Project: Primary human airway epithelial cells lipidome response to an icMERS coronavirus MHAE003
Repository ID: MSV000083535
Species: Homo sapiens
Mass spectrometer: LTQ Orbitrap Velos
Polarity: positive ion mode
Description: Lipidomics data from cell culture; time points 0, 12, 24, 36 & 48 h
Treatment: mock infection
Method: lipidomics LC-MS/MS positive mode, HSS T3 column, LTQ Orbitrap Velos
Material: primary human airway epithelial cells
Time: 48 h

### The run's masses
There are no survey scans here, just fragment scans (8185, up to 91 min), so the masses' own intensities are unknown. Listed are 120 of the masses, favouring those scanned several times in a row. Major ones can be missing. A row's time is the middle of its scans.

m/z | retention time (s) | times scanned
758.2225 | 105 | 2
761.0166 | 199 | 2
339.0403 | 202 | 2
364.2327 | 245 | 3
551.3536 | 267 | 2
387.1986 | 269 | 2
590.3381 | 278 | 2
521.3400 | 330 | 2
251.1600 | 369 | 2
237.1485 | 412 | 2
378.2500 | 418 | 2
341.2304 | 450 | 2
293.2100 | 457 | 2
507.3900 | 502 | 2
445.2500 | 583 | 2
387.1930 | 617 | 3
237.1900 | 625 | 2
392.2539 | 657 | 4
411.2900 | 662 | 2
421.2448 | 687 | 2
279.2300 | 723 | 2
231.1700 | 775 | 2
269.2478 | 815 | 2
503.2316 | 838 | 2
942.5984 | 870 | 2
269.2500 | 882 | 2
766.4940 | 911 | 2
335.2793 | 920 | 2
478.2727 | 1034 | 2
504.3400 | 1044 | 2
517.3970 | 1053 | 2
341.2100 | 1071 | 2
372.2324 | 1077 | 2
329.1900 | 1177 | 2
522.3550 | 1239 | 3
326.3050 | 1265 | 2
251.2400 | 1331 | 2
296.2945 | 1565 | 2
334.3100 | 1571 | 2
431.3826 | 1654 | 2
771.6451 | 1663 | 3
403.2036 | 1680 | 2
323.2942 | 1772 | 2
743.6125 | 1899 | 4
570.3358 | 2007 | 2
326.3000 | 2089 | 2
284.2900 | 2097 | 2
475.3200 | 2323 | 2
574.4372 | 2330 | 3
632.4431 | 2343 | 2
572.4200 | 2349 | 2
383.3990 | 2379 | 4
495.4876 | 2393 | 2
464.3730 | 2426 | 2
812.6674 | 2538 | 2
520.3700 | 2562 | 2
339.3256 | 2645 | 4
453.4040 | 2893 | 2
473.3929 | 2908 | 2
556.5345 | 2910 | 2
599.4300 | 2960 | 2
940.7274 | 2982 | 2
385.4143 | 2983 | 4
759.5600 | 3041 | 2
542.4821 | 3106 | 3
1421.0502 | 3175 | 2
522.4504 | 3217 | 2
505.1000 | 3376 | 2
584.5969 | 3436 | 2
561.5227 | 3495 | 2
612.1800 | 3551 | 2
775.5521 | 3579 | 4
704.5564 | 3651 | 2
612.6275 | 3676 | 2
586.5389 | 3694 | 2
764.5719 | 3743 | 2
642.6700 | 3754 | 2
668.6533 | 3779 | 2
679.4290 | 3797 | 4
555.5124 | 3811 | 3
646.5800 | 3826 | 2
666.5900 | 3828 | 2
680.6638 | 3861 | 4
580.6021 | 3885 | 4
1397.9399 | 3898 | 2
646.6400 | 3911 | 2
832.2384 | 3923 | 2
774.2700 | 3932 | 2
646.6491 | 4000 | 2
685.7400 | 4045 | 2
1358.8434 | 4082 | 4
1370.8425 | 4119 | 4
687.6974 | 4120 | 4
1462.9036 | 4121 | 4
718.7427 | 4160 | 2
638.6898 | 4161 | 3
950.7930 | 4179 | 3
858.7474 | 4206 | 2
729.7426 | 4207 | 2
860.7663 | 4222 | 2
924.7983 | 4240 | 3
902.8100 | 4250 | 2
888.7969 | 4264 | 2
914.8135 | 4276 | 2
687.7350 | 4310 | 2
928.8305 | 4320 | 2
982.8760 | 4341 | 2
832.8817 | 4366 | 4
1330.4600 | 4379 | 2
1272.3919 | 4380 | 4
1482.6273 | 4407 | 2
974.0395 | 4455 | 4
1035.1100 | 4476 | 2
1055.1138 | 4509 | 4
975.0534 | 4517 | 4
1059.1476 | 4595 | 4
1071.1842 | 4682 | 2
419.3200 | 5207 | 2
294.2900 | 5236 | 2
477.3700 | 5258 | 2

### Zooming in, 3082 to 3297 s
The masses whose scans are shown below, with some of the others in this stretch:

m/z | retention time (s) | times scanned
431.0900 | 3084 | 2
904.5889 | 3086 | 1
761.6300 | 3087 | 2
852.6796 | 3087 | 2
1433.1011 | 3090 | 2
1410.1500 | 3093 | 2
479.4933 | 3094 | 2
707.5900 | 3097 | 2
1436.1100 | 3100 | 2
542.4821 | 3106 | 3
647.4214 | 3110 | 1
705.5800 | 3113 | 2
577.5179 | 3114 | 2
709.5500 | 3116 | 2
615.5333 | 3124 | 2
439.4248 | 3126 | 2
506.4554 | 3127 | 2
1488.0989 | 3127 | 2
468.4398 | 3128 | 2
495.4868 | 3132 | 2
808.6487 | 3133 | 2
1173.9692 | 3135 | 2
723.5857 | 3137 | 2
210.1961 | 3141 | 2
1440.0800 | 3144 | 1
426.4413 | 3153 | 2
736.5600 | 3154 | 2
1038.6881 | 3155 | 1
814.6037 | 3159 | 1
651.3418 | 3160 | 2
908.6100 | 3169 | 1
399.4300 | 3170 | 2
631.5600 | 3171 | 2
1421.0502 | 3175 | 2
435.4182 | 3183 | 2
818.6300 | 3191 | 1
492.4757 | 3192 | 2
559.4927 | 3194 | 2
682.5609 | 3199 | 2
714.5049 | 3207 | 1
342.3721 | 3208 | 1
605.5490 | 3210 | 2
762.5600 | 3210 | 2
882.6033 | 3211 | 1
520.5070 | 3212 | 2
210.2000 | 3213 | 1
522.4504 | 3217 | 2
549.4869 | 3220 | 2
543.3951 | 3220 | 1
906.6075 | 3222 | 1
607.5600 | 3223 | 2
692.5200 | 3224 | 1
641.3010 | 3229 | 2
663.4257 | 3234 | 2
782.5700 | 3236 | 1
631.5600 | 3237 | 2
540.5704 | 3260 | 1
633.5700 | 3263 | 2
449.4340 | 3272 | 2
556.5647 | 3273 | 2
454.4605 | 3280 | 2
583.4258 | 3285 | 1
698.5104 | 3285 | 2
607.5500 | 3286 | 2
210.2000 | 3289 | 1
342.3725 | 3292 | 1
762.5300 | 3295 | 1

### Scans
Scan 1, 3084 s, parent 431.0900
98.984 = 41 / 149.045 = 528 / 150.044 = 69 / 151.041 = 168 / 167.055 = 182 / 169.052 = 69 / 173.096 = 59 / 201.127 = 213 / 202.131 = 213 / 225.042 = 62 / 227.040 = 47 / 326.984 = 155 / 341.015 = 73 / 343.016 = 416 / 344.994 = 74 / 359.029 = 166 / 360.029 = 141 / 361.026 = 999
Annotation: Tentative formulas, best first: C20H19N2O7S+ 0.17.

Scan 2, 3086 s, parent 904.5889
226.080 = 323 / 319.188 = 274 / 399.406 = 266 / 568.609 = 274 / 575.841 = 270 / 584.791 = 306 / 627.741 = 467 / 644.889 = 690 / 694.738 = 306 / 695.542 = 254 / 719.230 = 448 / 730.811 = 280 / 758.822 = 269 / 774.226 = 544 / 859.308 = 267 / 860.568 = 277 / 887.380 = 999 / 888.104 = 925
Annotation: Best ion formula, uncertain: C47H87NO13P+. Much of the strong signal is not assigned to this ion.

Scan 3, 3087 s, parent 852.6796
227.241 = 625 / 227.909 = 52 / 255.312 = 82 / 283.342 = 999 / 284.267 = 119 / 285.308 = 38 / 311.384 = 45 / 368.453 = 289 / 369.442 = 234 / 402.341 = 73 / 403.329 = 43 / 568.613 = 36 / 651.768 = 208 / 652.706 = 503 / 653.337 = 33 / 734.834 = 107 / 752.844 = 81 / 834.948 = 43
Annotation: Best ion formula, uncertain: C46H94NO12+. A better scan would help confirm this. Much of the strong signal is not assigned to this ion.

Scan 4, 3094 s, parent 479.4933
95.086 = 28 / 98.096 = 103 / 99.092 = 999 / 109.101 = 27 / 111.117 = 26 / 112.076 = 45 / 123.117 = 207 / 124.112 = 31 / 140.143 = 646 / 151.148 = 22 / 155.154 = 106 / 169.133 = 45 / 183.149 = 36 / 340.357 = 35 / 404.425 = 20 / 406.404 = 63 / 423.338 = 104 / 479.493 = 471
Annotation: Likely formula C31H62N2O ([M+H]+, ion C31H63N2O+).
Peak formulas, by exact mass:
- 98.096 C6H12N+
- 99.092 C5H11N2+
- 112.076 C6H10NO+
- 123.117 C9H15+
- 140.143 C9H18N+
- 155.154 C9H19N2+
- 169.133 C9H17N2O+
- 406.404 C27H52NO+
- 479.493 C31H63N2O+ (precursor)
Structure candidates for C31H62N2O [M+H]+, most likely first:
- 0.18 CCCCCCCCCCCCCCCCCCCCCC(=O)NC1CC(C)(C)NC(C)(C)C1 (in silico)
- 0.82 none of these

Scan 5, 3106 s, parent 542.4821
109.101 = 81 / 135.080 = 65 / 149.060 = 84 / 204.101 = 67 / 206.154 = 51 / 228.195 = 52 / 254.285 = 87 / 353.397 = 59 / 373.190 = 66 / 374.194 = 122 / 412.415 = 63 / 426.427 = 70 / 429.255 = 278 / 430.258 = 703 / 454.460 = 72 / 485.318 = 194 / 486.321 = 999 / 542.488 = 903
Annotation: By mass alone: 109.101 C8H13+.

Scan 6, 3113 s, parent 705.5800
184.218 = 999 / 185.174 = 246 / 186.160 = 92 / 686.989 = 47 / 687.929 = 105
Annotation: Tentative formulas, best first: C47H77O4+ 0.09.

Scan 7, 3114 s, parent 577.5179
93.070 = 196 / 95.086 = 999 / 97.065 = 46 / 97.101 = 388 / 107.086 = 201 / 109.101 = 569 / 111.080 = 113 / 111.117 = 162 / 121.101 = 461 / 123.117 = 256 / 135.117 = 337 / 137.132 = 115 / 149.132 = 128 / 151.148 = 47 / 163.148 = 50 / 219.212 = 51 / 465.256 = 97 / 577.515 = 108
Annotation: Likely formula C37H70O5 ([M+H-H2O]+, ion C37H69O4+). Class: Glycerolipids.
Peak formulas, by exact mass:
- 93.070 C7H9+
- 95.086 C7H11+
- 97.065 C6H9O+
- 97.101 C7H13+
- 107.086 C8H11+
- 109.101 C8H13+
- 111.080 C7H11O+
- 111.117 C8H15+
- 121.101 C9H13+
- 123.117 C9H15+
- 135.117 C10H15+
- 137.132 C10H17+
- 149.132 C11H17+
- 151.148 C11H19+
- 163.148 C12H19+
- 219.212 C16H27+
- 577.515 C37H69O4+ (precursor)

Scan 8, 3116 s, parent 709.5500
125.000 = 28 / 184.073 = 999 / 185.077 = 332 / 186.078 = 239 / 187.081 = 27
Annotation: Tentative formulas, best first: C37H78N2O8P+ 0.08.

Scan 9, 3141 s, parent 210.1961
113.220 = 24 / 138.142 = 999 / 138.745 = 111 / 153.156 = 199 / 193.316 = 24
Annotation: Ion formula C12H24N3+; adduct and structure open. A better scan would help confirm this.

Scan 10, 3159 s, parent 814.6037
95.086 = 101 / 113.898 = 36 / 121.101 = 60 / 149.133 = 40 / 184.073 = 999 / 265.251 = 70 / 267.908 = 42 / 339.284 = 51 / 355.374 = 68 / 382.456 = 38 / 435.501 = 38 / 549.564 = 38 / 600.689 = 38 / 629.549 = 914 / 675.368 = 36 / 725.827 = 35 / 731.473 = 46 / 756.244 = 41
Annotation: By mass alone: 121.101 C9H13+, 95.086 C7H11+.

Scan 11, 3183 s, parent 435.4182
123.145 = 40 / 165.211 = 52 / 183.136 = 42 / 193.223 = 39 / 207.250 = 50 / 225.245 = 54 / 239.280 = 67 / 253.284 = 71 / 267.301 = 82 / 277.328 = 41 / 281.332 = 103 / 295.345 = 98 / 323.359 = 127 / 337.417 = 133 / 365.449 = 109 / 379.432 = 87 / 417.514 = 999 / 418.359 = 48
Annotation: Ion formula C29H55O2+; adduct and structure open. A better scan would help confirm this. Much of the strong signal is not assigned to this ion.

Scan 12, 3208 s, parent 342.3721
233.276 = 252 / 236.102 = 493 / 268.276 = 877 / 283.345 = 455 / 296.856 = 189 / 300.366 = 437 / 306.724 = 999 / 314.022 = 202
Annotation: Best ion formula, uncertain: C22H48NO+. A better scan would help confirm this. Much of the strong signal is not assigned to this ion.

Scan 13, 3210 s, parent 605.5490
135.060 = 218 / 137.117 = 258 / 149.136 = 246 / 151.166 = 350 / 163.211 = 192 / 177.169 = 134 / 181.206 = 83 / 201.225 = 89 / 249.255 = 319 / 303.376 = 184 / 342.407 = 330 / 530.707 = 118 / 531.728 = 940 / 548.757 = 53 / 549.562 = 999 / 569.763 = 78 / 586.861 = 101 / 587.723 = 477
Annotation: Best ion formula, uncertain: C39H73O4+.

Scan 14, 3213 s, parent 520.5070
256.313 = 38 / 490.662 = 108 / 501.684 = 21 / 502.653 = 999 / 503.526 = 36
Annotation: Ion formula C34H66NO2+; adduct and structure open. A better scan would help confirm this. Much of the strong signal is not assigned to this ion.

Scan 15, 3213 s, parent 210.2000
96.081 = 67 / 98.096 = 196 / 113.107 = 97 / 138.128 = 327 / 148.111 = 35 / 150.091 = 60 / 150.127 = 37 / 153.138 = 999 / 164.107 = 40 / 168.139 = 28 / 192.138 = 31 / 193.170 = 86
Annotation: No annotation.

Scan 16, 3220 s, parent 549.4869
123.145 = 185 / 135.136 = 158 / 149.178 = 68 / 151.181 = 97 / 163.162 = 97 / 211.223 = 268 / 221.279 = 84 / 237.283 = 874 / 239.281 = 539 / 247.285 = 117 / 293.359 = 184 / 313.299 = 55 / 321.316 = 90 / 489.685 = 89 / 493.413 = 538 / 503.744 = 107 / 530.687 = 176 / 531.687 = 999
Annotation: Ion formula C35H65O4+; adduct and structure open. A better scan would help confirm this.

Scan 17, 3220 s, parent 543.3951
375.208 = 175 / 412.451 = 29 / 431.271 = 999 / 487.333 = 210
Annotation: Tentative formulas, best first: C34H56O3P+ 0.87; C36H51N2O2+ 0.10. The first would be C34H55O3P as [M+H]+. If C34H56O3P+: fragments: 487.333 C30H48O3P+, 431.271 C26H40O3P+, 375.208 C22H32O3P+. Neutral losses: C4H8 to 487.333.

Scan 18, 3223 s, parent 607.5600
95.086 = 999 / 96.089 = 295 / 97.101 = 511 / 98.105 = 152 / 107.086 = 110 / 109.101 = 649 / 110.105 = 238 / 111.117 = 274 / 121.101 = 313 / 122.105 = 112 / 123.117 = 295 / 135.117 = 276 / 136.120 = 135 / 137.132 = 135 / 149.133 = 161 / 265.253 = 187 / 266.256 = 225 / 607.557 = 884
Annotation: By mass alone: 149.133 C11H17+, 137.132 C10H17+, 135.117 C10H15+, 123.117 C9H15+, 121.101 C9H13+, 111.117 C8H15+, 109.101 C8H13+, 107.086 C8H11+, 97.101 C7H13+, 95.086 C7H11+.

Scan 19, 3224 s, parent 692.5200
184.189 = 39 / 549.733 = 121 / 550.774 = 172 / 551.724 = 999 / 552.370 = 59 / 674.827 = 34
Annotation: Best ion formula, uncertain: C37H75NO8P+. Much of the strong signal is not assigned to this ion.

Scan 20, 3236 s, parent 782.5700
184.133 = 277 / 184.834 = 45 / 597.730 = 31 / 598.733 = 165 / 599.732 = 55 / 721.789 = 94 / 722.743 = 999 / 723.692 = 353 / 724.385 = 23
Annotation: Best ion formula, uncertain: C44H81NO8P+. Much of the strong signal is not assigned to this ion.

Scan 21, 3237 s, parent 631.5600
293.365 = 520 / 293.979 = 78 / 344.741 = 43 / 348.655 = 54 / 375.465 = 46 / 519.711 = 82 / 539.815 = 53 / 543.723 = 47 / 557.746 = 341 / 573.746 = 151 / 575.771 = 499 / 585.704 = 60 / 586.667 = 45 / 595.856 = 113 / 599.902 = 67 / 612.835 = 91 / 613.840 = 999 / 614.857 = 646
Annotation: Best ion formula, uncertain: C41H75O4+. A better scan would help confirm this. Much of the strong signal is not assigned to this ion.

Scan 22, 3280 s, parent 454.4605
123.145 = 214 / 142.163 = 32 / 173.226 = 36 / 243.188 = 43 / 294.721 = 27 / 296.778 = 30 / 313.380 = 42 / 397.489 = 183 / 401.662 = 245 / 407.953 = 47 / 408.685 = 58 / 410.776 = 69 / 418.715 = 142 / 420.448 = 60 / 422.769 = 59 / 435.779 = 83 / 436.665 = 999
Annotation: Ion formula C29H60NO2+; adduct and structure open. A better scan would help confirm this. Much of the strong signal is not assigned to this ion.

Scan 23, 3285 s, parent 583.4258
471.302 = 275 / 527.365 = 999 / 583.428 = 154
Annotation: Likely formula C37H59O3P ([M+H]+, ion C37H60O3P+). Class: Benzene and substituted derivatives.
Peak formulas, by exact mass:
- 471.302 C29H44O3P+
- 527.365 C33H52O3P+
- 583.428 C37H60O3P+ (precursor)
Structure candidates for C37H59O3P [M+H]+, most likely first:
- 0.13 CCCCC(CC)COP1Oc2c(cc(C(C)(C)C)cc2C(C)(C)C)Cc2cc(C(C)(C)C)cc(C(C)(C)C)c2O1
- 0.11 CCCCCCCCOP1Oc2c(cc(C(C)(C)C)cc2C(C)(C)C)Cc2cc(C(C)(C)C)cc(C(C)(C)C)c2O1
- 0.03 CCCCCCCCOc1c(C(C)(C)C)cc(C(C)(C)C)c2c1Cc1cc(C(C)(C)C)cc(C(C)(C)C)c1OPO2
- 0.73 none of these

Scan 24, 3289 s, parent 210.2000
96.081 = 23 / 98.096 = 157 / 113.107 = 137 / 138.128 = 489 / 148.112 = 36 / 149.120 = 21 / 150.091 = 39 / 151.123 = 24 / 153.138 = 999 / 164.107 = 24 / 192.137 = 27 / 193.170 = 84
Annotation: No confident match or formula.

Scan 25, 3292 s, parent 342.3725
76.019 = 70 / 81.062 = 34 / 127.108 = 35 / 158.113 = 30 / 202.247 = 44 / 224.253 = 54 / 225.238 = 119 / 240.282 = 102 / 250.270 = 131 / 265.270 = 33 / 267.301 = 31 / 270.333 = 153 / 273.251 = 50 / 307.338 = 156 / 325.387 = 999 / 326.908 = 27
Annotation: Best ion formula, uncertain: C22H48NO+. A better scan would help confirm this. Much of the strong signal is not assigned to this ion.

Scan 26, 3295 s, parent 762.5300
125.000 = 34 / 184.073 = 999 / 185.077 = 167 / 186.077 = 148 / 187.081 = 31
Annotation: Likely formula C40H76NO10P ([M+H]+, ion C40H77NO10P+). Class: Glycerophospholipids.
Peak formulas, by exact mass:
- 184.073 C5H15NO4P+

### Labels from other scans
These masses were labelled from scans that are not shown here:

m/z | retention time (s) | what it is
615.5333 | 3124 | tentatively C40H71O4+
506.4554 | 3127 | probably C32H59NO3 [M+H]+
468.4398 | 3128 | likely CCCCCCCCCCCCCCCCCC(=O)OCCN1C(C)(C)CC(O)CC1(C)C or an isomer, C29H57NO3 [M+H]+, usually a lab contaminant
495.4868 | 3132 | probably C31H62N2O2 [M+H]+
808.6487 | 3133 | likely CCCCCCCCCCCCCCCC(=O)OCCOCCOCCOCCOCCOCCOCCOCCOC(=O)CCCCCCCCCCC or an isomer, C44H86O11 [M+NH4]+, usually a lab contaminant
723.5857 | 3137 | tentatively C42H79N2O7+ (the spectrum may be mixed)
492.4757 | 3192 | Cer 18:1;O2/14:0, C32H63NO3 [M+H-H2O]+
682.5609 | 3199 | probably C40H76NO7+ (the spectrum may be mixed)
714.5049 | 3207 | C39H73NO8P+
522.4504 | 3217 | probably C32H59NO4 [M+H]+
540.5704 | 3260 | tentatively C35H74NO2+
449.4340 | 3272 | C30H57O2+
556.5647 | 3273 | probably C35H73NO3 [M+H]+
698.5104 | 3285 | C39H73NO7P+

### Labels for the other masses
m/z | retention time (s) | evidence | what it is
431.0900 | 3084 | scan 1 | unassigned
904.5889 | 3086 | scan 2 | tentatively C47H87NO13P+ (the spectrum may be mixed)
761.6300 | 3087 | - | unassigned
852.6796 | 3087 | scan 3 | tentatively C46H94NO12+ (the spectrum may be mixed)
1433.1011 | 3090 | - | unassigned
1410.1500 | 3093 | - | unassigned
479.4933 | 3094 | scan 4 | probably C31H62N2O [M+H]+
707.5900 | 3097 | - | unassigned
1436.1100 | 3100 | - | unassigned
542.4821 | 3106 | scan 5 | unassigned
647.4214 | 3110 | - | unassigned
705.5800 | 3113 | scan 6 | unassigned
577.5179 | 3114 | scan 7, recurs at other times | probably C37H70O5 [M+H-H2O]+ (perhaps background, or a peak's tail)
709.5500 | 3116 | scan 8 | unassigned
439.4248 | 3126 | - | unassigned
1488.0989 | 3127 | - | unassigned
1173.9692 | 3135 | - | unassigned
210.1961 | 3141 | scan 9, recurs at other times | probably C12H24N3+ (perhaps background, or a peak's tail)
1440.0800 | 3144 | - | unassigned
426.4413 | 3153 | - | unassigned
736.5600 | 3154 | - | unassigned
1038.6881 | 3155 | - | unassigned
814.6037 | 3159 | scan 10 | unassigned
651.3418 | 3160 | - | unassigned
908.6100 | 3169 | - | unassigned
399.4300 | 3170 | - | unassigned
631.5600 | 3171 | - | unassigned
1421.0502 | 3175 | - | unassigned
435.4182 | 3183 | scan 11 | probably C29H55O2+ (the spectrum may be mixed)
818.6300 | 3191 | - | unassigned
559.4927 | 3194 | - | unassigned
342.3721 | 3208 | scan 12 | tentatively C22H48NO+ (the spectrum may be mixed)
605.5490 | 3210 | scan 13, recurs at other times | tentatively C39H73O4+ (perhaps background, or a peak's tail)
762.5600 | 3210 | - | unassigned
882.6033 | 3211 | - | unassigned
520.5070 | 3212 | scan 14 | probably C34H66NO2+ (the spectrum may be mixed)
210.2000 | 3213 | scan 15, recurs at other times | unassigned (perhaps background, or a peak's tail)
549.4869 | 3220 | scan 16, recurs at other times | probably C35H65O4+ (perhaps background, or a peak's tail)
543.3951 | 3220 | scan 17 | unassigned
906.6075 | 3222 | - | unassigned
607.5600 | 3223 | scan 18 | unassigned
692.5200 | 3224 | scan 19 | tentatively C37H75NO8P+ (the spectrum may be mixed)
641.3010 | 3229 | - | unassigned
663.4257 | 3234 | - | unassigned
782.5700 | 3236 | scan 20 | tentatively C44H81NO8P+ (the spectrum may be mixed)
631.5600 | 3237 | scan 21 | tentatively C41H75O4+ (the spectrum may be mixed)
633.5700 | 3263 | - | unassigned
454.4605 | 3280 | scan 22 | probably C29H60NO2+ (the spectrum may be mixed)
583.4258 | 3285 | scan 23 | probably C37H59O3P [M+H]+
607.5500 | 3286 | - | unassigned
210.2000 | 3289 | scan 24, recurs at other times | unassigned (perhaps background, or a peak's tail)
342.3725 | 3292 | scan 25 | tentatively C22H48NO+ (the spectrum may be mixed)
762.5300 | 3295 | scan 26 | probably C40H76NO10P [M+H]+